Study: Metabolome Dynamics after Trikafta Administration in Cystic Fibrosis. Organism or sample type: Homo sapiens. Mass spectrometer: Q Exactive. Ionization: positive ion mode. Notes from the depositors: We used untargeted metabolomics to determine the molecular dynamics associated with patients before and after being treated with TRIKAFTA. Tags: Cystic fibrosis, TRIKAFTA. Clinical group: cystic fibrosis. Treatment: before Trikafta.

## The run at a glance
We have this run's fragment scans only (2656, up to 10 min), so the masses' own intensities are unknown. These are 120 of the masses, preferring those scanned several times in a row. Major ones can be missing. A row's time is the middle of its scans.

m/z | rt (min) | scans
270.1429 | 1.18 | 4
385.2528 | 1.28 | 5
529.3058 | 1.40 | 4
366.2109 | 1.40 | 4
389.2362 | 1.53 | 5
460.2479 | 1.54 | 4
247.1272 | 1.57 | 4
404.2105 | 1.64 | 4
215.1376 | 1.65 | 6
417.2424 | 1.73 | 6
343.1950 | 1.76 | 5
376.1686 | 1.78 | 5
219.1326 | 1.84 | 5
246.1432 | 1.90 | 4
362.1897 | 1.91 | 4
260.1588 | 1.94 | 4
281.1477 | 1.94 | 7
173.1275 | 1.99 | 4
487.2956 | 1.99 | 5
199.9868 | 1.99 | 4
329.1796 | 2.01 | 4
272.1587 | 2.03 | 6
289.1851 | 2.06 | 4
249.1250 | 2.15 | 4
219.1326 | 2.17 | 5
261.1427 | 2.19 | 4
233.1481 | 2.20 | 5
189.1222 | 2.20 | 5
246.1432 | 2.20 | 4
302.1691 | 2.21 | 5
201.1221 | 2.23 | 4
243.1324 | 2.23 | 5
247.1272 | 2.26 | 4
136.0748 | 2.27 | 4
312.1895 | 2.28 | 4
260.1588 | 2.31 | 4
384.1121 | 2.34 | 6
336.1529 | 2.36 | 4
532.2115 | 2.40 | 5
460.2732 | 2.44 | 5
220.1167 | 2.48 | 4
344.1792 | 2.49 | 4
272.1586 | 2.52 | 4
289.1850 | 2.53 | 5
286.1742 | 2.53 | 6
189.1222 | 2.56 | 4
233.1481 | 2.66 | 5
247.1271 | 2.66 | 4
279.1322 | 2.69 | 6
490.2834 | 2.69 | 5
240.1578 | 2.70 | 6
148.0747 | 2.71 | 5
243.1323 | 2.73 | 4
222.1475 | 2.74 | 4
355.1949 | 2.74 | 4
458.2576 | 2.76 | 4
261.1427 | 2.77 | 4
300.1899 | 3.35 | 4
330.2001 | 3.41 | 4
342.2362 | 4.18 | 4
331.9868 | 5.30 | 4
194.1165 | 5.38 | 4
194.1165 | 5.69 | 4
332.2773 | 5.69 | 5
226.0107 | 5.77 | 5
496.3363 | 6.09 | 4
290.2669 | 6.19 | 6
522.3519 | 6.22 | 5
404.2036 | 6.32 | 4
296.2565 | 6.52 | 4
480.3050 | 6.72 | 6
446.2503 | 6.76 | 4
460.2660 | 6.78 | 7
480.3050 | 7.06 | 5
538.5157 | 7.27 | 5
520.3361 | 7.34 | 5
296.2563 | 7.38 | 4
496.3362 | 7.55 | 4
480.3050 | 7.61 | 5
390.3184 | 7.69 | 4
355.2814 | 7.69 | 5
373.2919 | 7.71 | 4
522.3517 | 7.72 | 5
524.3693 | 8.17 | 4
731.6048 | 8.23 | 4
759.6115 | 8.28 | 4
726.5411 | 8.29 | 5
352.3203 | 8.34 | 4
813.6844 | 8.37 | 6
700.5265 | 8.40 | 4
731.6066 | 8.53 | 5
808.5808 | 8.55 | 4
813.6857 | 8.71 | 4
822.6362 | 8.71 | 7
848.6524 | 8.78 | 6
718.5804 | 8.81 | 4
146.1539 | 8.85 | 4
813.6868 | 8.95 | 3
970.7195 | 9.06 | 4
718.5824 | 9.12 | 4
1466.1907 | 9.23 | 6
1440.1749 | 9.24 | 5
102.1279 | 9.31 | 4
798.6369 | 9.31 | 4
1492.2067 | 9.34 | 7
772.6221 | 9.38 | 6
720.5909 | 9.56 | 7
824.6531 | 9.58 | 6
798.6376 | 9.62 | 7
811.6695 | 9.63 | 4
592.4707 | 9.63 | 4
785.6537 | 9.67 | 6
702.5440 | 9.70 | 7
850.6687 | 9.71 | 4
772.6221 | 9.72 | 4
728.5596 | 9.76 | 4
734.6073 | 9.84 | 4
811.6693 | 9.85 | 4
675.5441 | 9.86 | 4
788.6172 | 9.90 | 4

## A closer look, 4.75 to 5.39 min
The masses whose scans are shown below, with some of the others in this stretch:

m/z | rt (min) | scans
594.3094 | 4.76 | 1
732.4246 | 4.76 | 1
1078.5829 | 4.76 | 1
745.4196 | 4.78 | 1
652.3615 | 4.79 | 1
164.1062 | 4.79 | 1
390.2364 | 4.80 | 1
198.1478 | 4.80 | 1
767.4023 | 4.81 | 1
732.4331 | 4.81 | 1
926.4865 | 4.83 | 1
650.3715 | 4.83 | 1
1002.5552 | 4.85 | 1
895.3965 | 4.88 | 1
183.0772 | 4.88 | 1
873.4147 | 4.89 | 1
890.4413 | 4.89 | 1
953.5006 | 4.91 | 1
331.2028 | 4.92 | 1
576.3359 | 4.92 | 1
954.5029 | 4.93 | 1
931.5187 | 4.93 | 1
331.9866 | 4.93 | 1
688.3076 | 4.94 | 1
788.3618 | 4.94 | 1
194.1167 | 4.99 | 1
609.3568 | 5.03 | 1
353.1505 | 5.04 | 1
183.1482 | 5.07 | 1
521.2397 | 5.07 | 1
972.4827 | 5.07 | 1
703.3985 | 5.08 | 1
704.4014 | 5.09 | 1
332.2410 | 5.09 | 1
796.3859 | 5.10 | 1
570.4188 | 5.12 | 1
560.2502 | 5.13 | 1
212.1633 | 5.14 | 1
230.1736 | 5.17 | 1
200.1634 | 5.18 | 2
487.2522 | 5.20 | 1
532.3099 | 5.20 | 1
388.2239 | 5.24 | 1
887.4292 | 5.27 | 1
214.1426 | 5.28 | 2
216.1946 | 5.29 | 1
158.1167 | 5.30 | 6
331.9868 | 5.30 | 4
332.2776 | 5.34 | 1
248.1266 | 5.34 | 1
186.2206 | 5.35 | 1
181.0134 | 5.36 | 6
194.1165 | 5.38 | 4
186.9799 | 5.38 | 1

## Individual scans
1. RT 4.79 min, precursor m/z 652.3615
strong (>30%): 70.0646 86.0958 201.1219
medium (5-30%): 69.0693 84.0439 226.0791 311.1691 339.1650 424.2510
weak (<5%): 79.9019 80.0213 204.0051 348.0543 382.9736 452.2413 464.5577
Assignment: Small ions: 86.0958 C5H12N+, 84.0439 C4H6NO+, 70.0646 C4H8N+, 69.0693 C5H9+. Possible markers: 86.0958 (leucine or isoleucine immonium), 70.0646 (proline immonium). Formula: undetermined. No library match.

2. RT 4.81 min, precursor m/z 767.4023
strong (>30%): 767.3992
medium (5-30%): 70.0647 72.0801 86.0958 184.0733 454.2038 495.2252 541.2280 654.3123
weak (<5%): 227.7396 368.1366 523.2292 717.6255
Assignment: Small ions: 86.0958 C5H12N+, 72.0801 C4H10N+, 70.0647 C4H8N+. Possible markers: 70.0647 (proline immonium). Formula: undetermined. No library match.

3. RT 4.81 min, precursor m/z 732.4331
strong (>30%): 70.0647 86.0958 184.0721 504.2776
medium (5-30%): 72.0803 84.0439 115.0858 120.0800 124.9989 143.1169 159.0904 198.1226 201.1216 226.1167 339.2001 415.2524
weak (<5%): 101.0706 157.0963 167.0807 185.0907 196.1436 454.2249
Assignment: Small ions: 159.0904 C10H11N2+, 143.1169 C7H15N2O+, 120.0800 C8H10N+, 115.0858 C5H11N2O+, 86.0958 C5H12N+, 84.0439 C4H6NO+, 72.0803 C4H10N+, 70.0647 C4H8N+. Possible markers: 120.0800 (phenylalanine immonium), 70.0647 (proline immonium). Formula: undetermined. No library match.

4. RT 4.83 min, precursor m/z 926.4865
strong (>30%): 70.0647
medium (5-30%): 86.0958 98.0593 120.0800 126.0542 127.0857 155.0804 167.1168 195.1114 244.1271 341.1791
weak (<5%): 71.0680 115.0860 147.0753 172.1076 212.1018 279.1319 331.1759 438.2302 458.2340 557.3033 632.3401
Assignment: Small ions: 167.1168 C9H15N2O+, 155.0804 C7H11N2O2+, 127.0857 C6H11N2O+, 126.0542 C6H8NO2+, 120.0800 C8H10N+, 98.0593 C5H8NO+, 86.0958 C5H12N+, 70.0647 C4H8N+. Possible markers: 70.0647 (proline immonium). Formula: undetermined. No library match.

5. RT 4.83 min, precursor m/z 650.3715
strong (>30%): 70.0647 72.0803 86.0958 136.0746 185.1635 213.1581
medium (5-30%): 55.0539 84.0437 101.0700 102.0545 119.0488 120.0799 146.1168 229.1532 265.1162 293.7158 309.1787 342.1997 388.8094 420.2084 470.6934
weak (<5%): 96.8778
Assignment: Small ions: 146.1168 C7H16NO2+, 120.0799 C8H10N+, 102.0545 C4H8NO2+, 101.0700 C4H9N2O+, 86.0958 C5H12N+, 84.0437 C4H6NO+, 72.0803 C4H10N+, 70.0647 C4H8N+, 55.0539 C4H7+. Possible markers: 86.0958 (leucine or isoleucine immonium), 70.0647 (proline immonium). Formula: undetermined. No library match.

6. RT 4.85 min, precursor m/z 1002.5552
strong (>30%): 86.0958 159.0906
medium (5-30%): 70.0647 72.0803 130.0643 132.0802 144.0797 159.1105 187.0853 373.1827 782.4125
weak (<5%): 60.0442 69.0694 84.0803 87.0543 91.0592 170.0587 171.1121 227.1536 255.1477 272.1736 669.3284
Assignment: Tentatively CCC(C)C(NC(=O)C(Cc1c[nH]c2ccccc12)NC(=O)C(C)NC(=O)C(CC(C)C)NC(=O)C(CC(C)C)NC(=O)C(N)CO)C(=O)NC(C(=O)NC(CCC(N)=O)C(=O)NC(C)C(=O)O)C(C)O or a related isomer (C47H75N11O13, [M+H]+). Confidence 0.51.
Peak formulas, by exact mass:
60.0442 = C2H6NO+
70.0647 = C4H8N+
72.0803 = C4H10N+
86.0958 = C5H12N+
130.0643 = C9H8N+
132.0802 = C9H10N+
144.0797 = C10H10N+
159.0906 = C10H11N2+
187.0853 = C11H11N2O+
272.1736 = C16H22N3O+

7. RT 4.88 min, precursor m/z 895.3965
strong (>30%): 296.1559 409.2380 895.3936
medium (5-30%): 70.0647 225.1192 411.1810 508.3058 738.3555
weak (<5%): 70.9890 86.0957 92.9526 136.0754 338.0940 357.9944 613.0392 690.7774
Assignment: Small ions: 136.0754 C8H10NO+, 86.0957 C5H12N+, 70.0647 C4H8N+. Possible markers: 70.0647 (proline immonium). Formula: undetermined. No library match.

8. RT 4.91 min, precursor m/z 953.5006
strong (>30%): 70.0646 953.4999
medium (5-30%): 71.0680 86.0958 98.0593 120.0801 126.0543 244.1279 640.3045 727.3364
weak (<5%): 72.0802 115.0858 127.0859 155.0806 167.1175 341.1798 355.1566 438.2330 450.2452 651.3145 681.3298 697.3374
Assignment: Ion C44H70N10NaO12+, likely [M+Na]+ of C44H70N10O12; structure open. Another ion of the same compound would help confirm this. Confidence 0.72.
Peak formulas, by exact mass:
70.0646 = C4H8N+
86.0958 = C5H12N+
98.0593 = C5H8NO+
120.0801 = C8H10N+
126.0543 = C6H8NO2+
127.0859 = C6H11N2O+
167.1175 = C9H15N2O+
953.4999 = precursor

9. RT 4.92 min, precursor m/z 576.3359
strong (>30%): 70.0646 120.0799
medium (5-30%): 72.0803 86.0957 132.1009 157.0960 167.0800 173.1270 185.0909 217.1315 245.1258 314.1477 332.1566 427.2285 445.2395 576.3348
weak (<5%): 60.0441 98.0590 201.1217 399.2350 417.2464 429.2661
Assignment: Tentatively CCC(C)C(NC(=O)C(CO)NC(=O)C1CCCN1C(=O)C(CC(C)C)NC(=O)C(N)Cc1ccccc1)C(=O)O or a related isomer (C29H45N5O7, [M+H]+). Confidence 0.53. Likely class: Polypeptides.
Peak formulas, by exact mass:
60.0441 = C2H6NO+
70.0646 = C4H8N+
72.0803 = C4H10N+
86.0957 = C5H12N+
120.0799 = C8H10N+
132.1009 = C6H14NO2+
157.0960 = C7H13N2O2+
167.0800 = C8H11N2O2+
173.1270 = C8H17N2O2+
185.0909 = C8H13N2O3+
201.1217 = C9H17N2O3+
217.1315 = C13H17N2O+
245.1258 = C14H17N2O2+
314.1477 = C17H20N3O3+
332.1566 = C17H22N3O4+
417.2464 = C22H33N4O4+
445.2395 = C23H33N4O5+
576.3348 = precursor

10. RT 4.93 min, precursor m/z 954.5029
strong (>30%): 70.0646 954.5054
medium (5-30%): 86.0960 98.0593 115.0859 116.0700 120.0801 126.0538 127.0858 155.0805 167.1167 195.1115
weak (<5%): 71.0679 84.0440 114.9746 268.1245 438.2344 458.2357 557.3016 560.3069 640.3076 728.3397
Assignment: Small ions: 167.1167 C9H15N2O+, 155.0805 C7H11N2O2+, 127.0858 C6H11N2O+, 120.0801 C8H10N+, 116.0700 C5H10NO2+, 115.0859 C5H11N2O+, 98.0593 C5H8NO+, 86.0960 C5H12N+, 70.0646 C4H8N+. Possible markers: 70.0646 (proline immonium). Formula: undetermined. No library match.

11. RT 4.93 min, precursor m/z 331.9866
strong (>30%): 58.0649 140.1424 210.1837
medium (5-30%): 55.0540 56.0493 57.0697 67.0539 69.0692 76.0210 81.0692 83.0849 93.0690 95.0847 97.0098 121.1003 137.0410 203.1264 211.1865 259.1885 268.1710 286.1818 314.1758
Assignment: Small ions: 121.1003 C9H13+, 95.0847 C7H11+, 93.0690 C7H9+, 83.0849 C6H11+, 81.0692 C6H9+, 69.0692 C5H9+, 67.0539 C5H7+, 58.0649 C3H8N+, 57.0697 C4H9+, 56.0493 C3H6N+, 55.0540 C4H7+. Formula: undetermined. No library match.

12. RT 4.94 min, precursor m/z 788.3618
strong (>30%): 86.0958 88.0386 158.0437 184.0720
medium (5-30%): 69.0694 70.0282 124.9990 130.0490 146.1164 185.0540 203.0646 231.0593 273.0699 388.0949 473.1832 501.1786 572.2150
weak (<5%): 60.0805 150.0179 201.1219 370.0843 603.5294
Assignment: Small ions: 130.0490 C5H8NO3+, 88.0386 C3H6NO2+, 86.0958 C5H12N+, 70.0282 C3H4NO+, 69.0694 C5H9+. Formula: undetermined. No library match.

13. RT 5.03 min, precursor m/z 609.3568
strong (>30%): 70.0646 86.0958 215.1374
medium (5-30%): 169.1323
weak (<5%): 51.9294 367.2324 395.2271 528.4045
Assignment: Ion C29H49N6O8+, likely [M+H]+ of C29H48N6O8; structure open. Confidence 0.80.
Peak formulas, by exact mass:
70.0646 = C4H8N+
86.0958 = C5H12N+
169.1323 = C9H17N2O+
215.1374 = C10H19N2O3+

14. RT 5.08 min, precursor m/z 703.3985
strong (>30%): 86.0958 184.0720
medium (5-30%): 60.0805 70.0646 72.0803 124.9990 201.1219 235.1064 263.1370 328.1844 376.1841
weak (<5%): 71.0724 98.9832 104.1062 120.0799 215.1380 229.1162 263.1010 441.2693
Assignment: Small ions: 86.0958 C5H12N+, 72.0803 C4H10N+, 70.0646 C4H8N+, 60.0805 C3H10N+. Possible markers: 70.0646 (proline immonium). Formula: undetermined. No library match.

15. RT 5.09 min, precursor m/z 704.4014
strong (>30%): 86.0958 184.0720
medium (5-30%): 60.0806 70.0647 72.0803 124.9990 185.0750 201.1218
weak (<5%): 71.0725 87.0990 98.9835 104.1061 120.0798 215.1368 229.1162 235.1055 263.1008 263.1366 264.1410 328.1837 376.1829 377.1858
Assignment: Small ions: 86.0958 C5H12N+, 72.0803 C4H10N+, 70.0647 C4H8N+, 60.0806 C3H10N+. Formula: undetermined. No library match.

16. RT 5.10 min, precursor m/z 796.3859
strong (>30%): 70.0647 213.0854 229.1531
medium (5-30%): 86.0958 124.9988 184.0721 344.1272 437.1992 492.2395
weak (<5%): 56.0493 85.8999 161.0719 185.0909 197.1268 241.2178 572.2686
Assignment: Small ions: 86.0958 C5H12N+, 70.0647 C4H8N+. Possible markers: 70.0647 (proline immonium). Formula: undetermined. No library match.

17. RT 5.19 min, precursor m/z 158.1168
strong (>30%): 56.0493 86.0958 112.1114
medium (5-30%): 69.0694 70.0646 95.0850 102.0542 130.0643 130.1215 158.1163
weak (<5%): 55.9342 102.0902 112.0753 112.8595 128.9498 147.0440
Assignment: Ion C8H16NO2+, likely [M+H]+ of C8H15NO2; structure open. Confidence 0.86.
Ranked candidates for C8H15NO2 [M+H]+:
2-(ethenylamino)-4-methylpentanoic acid, C=CNC(CC(C)C)C(=O)O, p=13%
2-methyl-4-(2-methylpropyl)-1,3-oxazolidin-5-one, CC(C)CC1NC(C)OC1=O, p=4%
other, p=83%
Peak formulas, by exact mass:
56.0493 = C3H6N+
69.0694 = C5H9+ (C3H7NO2 lost)
70.0646 = C4H8N+ (C4H8O2 lost)
86.0958 = C5H12N+ (C3H4O2 lost)
95.0850 = C7H11+ (CH5NO2 lost)
102.0542 = C4H8NO2+ (C4H8 lost)
102.0902 = C5H12NO+ (C3H4O lost)
112.0753 = C6H10NO+ (C2H6O lost)
112.1114 = C7H14N+ (CH2O2 lost)
130.1215 = C7H16NO+ (CO lost)
158.1163 = precursor

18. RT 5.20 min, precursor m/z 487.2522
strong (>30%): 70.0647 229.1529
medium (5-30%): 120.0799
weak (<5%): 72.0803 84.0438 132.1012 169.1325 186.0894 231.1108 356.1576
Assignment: Composition C25H35N4O6+; not identified further. Confidence 0.99.
Peak formulas, by exact mass:
70.0647 = C4H8N+
120.0799 = C8H10N+
229.1529 = C11H21N2O3+

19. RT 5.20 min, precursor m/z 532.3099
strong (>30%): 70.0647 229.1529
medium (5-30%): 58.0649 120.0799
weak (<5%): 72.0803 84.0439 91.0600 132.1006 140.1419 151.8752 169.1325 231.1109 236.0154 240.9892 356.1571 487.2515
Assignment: Small ions: 120.0799 C8H10N+, 70.0647 C4H8N+, 58.0649 C3H8N+. Possible markers: 70.0647 (proline immonium). Formula: undetermined. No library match.

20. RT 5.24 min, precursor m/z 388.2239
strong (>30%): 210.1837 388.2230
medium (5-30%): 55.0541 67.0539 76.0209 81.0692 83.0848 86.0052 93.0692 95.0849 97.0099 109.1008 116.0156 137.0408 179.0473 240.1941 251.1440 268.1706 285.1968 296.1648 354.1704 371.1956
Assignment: Tentative formulas, best first: C18H34N3O4S+, score 0.82. The first would be C18H33N3O4S as [M+H]+. If C18H34N3O4S+: fragment formulas: 371.1956 C18H31N2O4S+, 296.1648 C16H26NO2S+, 285.1968 C15H29N2OS+, 268.1706 C15H26NOS+, 251.1440 C15H23OS+, 240.1941 C14H26NO2+, 210.1837 C13H24NO+, 137.0408 C8H9S+, 116.0156 C4H6NOS+, 109.1008 C8H13+, 97.0099 C5H5S+, 95.0849 C7H11+, 93.0692 C7H9+, 86.0052 C3H4NS+, 83.0848 C6H11+, 81.0692 C6H9+, 76.0209 C2H6NS+, 67.0539 C5H7+, 55.0541 C4H7+. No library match.

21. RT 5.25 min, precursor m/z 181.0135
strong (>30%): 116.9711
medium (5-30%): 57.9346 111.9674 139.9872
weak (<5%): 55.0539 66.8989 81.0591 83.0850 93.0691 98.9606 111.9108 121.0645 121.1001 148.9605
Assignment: Reads as inorganic or metal-containing ion. Confidence 0.80.

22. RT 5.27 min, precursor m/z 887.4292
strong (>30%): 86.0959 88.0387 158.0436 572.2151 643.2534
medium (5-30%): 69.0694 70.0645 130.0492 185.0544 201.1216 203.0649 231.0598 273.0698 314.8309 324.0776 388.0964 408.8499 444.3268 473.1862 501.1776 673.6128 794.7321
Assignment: Ion C38H63N8O16+, likely [M+H]+ of C38H62N8O16; structure open. Confidence 0.84. Likely class: Carboxylic acids and derivatives.
Peak formulas, by exact mass:
69.0694 = C5H9+
70.0645 = C4H8N+
86.0959 = C5H12N+
88.0387 = C3H6NO2+
130.0492 = C5H8NO3+
158.0436 = C6H8NO4+
185.0544 = C7H9N2O4+
201.1216 = C9H17N2O3+
203.0649 = C7H11N2O5+

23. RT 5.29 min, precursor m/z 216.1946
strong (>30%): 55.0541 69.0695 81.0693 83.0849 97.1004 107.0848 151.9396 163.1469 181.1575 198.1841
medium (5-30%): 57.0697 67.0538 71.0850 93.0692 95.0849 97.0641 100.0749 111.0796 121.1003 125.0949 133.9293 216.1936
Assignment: Composition C12H26NO2+; not identified further. Confidence 1.00. Likely class: Fatty Acyls.
Peak formulas, by exact mass:
55.0541 = C4H7+
57.0697 = C4H9+
67.0538 = C5H7+
69.0695 = C5H9+
71.0850 = C5H11+
81.0693 = C6H9+
83.0849 = C6H11+
93.0692 = C7H9+
95.0849 = C7H11+
97.0641 = C6H9O+
97.1004 = C7H13+
100.0749 = C5H10NO+
107.0848 = C8H11+
111.0796 = C7H11O+
121.1003 = C9H13+
163.1469 = C12H19+ (2 H2O + NH3 lost)
181.1575 = C12H21O+ (H2O + NH3 lost)
198.1841 = C12H24NO+ (H2O lost)
216.1936 = precursor

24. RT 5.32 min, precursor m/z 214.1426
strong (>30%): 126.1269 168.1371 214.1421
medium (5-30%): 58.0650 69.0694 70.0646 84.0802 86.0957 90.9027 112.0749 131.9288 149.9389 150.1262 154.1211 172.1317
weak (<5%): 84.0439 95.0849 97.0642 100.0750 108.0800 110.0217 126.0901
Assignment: Ion C11H20NO3+, likely [M+H]+ of C11H19NO3; structure open. Confidence 0.96. Likely class: Carboxylic acids and derivatives.
Ranked candidates for C11H19NO3 [M+H]+:
4-methyl-2-[[(Z)-4-oxopent-2-en-2-yl]amino]pentanoic acid, CC(=O)C=C(C)NC(CC(C)C)C(=O)O, p=30%
CCC(C)C(NC(C)=CC(C)=O)C(=O)O (in silico), p=3%
other, p=67%
Peak formulas, by exact mass:
58.0650 = C3H8N+
69.0694 = C5H9+
70.0646 = C4H8N+
84.0802 = C5H10N+
86.0957 = C5H12N+
100.0750 = C5H10NO+
108.0800 = C7H10N+
112.0749 = C6H10NO+
126.1269 = C8H16N+ (C3H4O3 lost)
150.1262 = C10H16N+ (CH2O2 + H2O lost)
154.1211 = C9H16NO+ (C2H4O2 lost)
168.1371 = C10H18NO+ (CH2O2 lost)
172.1317 = C9H18NO2+ (C2H2O lost)
214.1421 = precursor

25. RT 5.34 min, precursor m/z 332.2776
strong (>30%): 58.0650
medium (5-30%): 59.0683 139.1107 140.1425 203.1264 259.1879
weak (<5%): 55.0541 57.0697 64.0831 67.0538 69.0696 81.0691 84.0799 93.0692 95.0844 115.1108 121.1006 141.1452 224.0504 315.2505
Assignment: Composition C18H38NO4+; not identified further. Confidence 1.00. Likely class: Fatty Acyls.
Peak formulas, by exact mass:
55.0541 = C4H7+
69.0696 = C5H9+
81.0691 = C6H9+
93.0692 = C7H9+
121.1006 = C9H13+
139.1107 = C9H15O+
203.1264 = C10H19O4+
259.1879 = C14H27O4+ (C4H11N lost)

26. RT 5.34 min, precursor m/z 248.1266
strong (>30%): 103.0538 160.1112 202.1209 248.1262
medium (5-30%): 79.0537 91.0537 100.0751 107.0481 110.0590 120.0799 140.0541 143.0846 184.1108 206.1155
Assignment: Ion C14H18NO3+, likely [M+H]+ of C14H17NO3; structure open. Confidence 0.96. Likely class: Carboxylic acids and derivatives.
Ranked candidates for C14H17NO3 [M+H]+:
2-(4-oxopent-2-en-2-ylamino)-3-phenylpropanoic acid, CC(=O)C=C(C)NC(Cc1ccccc1)C(=O)O, p=44%
other, p=56%
Peak formulas, by exact mass:
79.0537 = C6H7+
91.0537 = C7H7+
100.0751 = C5H10NO+
103.0538 = C8H7+
107.0481 = C7H7O+
110.0590 = C6H8NO+
120.0799 = C8H10N+
143.0846 = C11H11+
160.1112 = C11H14N+ (C3H4O3 lost)
184.1108 = C13H14N+ (CH2O2 + H2O lost)
202.1209 = C13H16NO+ (CH2O2 lost)
206.1155 = C12H16NO2+ (C2H2O lost)
248.1262 = precursor

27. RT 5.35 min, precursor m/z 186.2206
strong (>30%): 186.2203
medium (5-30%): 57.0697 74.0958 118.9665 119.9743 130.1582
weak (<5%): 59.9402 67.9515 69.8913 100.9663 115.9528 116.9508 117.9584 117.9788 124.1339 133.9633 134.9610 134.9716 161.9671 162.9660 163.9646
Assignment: Composition C12H28N+; not identified further.

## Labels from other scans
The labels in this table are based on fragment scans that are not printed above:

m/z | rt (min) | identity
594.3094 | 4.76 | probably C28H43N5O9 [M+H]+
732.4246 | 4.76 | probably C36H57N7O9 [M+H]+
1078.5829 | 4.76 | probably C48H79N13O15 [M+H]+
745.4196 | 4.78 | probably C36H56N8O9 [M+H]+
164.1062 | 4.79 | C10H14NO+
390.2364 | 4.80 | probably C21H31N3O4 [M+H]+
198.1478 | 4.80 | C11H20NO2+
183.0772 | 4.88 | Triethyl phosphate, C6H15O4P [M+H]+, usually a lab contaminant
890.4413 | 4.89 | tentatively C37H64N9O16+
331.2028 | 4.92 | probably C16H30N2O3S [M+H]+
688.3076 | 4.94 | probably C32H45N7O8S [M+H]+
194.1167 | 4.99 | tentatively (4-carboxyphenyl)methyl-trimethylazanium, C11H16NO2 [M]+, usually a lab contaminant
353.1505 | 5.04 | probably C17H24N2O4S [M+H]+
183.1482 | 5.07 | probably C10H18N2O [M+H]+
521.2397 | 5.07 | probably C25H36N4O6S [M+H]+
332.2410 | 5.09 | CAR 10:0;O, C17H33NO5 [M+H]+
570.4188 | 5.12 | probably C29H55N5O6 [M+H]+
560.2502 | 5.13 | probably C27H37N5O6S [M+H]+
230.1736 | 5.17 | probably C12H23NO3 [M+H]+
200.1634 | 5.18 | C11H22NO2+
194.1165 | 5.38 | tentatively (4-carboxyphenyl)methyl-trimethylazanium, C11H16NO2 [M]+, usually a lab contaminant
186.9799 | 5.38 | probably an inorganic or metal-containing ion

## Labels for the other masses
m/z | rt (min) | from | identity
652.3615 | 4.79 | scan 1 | unlabelled
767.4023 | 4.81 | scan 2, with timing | probably [M+Na]+ of the molecule that gives 745.4196 (C36H56N8O9)
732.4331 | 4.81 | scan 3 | unlabelled
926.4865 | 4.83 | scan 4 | unlabelled
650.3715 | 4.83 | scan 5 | unlabelled
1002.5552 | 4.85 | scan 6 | tentatively CCC(C)C(NC(=O)C(Cc1c[nH]c2ccccc12)NC(=O)C(C)NC(=O)C(CC(C)C)NC(=O)C(CC(C)C)NC(=O)C(N)CO)C(=O)NC(C(=O)NC(CCC(N)=O)C(=O)NC(C)C(=O)O)C(C)O or an isomer, C47H75N11O13 [M+H]+
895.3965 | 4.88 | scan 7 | unlabelled
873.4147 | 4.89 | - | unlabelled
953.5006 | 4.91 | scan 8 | probably C44H70N10O12 [M+Na]+
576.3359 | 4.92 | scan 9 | tentatively CCC(C)C(NC(=O)C(CO)NC(=O)C1CCCN1C(=O)C(CC(C)C)NC(=O)C(N)Cc1ccccc1)C(=O)O or an isomer, C29H45N5O7 [M+H]+
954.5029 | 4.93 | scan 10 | unlabelled
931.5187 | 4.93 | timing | probably [M+H]+ of the molecule that gives 953.5006 (C44H70N10O12)
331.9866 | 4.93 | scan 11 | unlabelled
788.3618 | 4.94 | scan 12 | unlabelled
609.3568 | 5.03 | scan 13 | probably C29H48N6O8 [M+H]+
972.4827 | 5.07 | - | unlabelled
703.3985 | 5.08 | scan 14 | unlabelled
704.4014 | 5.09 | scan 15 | unlabelled
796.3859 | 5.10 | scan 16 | unlabelled
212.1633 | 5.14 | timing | probably [M+H-H2O]+ of the molecule that gives 230.1736 (C12H23NO3)
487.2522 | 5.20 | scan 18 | C25H35N4O6+
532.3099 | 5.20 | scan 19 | unlabelled
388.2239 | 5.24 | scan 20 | unlabelled
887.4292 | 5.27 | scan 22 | probably C38H62N8O16 [M+H]+
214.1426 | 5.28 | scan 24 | probably C11H19NO3 [M+H]+
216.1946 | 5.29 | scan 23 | C12H26NO2+
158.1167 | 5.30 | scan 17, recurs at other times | probably C8H15NO2 [M+H]+ (perhaps background, or a peak's tail)
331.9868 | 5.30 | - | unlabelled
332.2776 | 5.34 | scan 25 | C18H38NO4+
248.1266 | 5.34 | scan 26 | probably C14H17NO3 [M+H]+
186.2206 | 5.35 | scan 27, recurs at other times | probably C12H28N+ (perhaps background, or a peak's tail)
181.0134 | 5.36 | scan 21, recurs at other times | probably an inorganic or metal-containing ion (perhaps background, or a peak's tail)

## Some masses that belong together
- At 4.78 min, 2 masses probably come from one molecule, C36H56N8O9: 745.4196 [M+H]+ and 767.4023 [M+Na]+.
- At 4.91 min, 2 masses probably come from one molecule, C44H70N10O12: 953.5006 [M+Na]+ and 931.5187 [M+H]+.
- At 5.17 min, 2 masses probably come from one molecule, C12H23NO3: 230.1736 [M+H]+ and 212.1633 [M+H-H2O]+.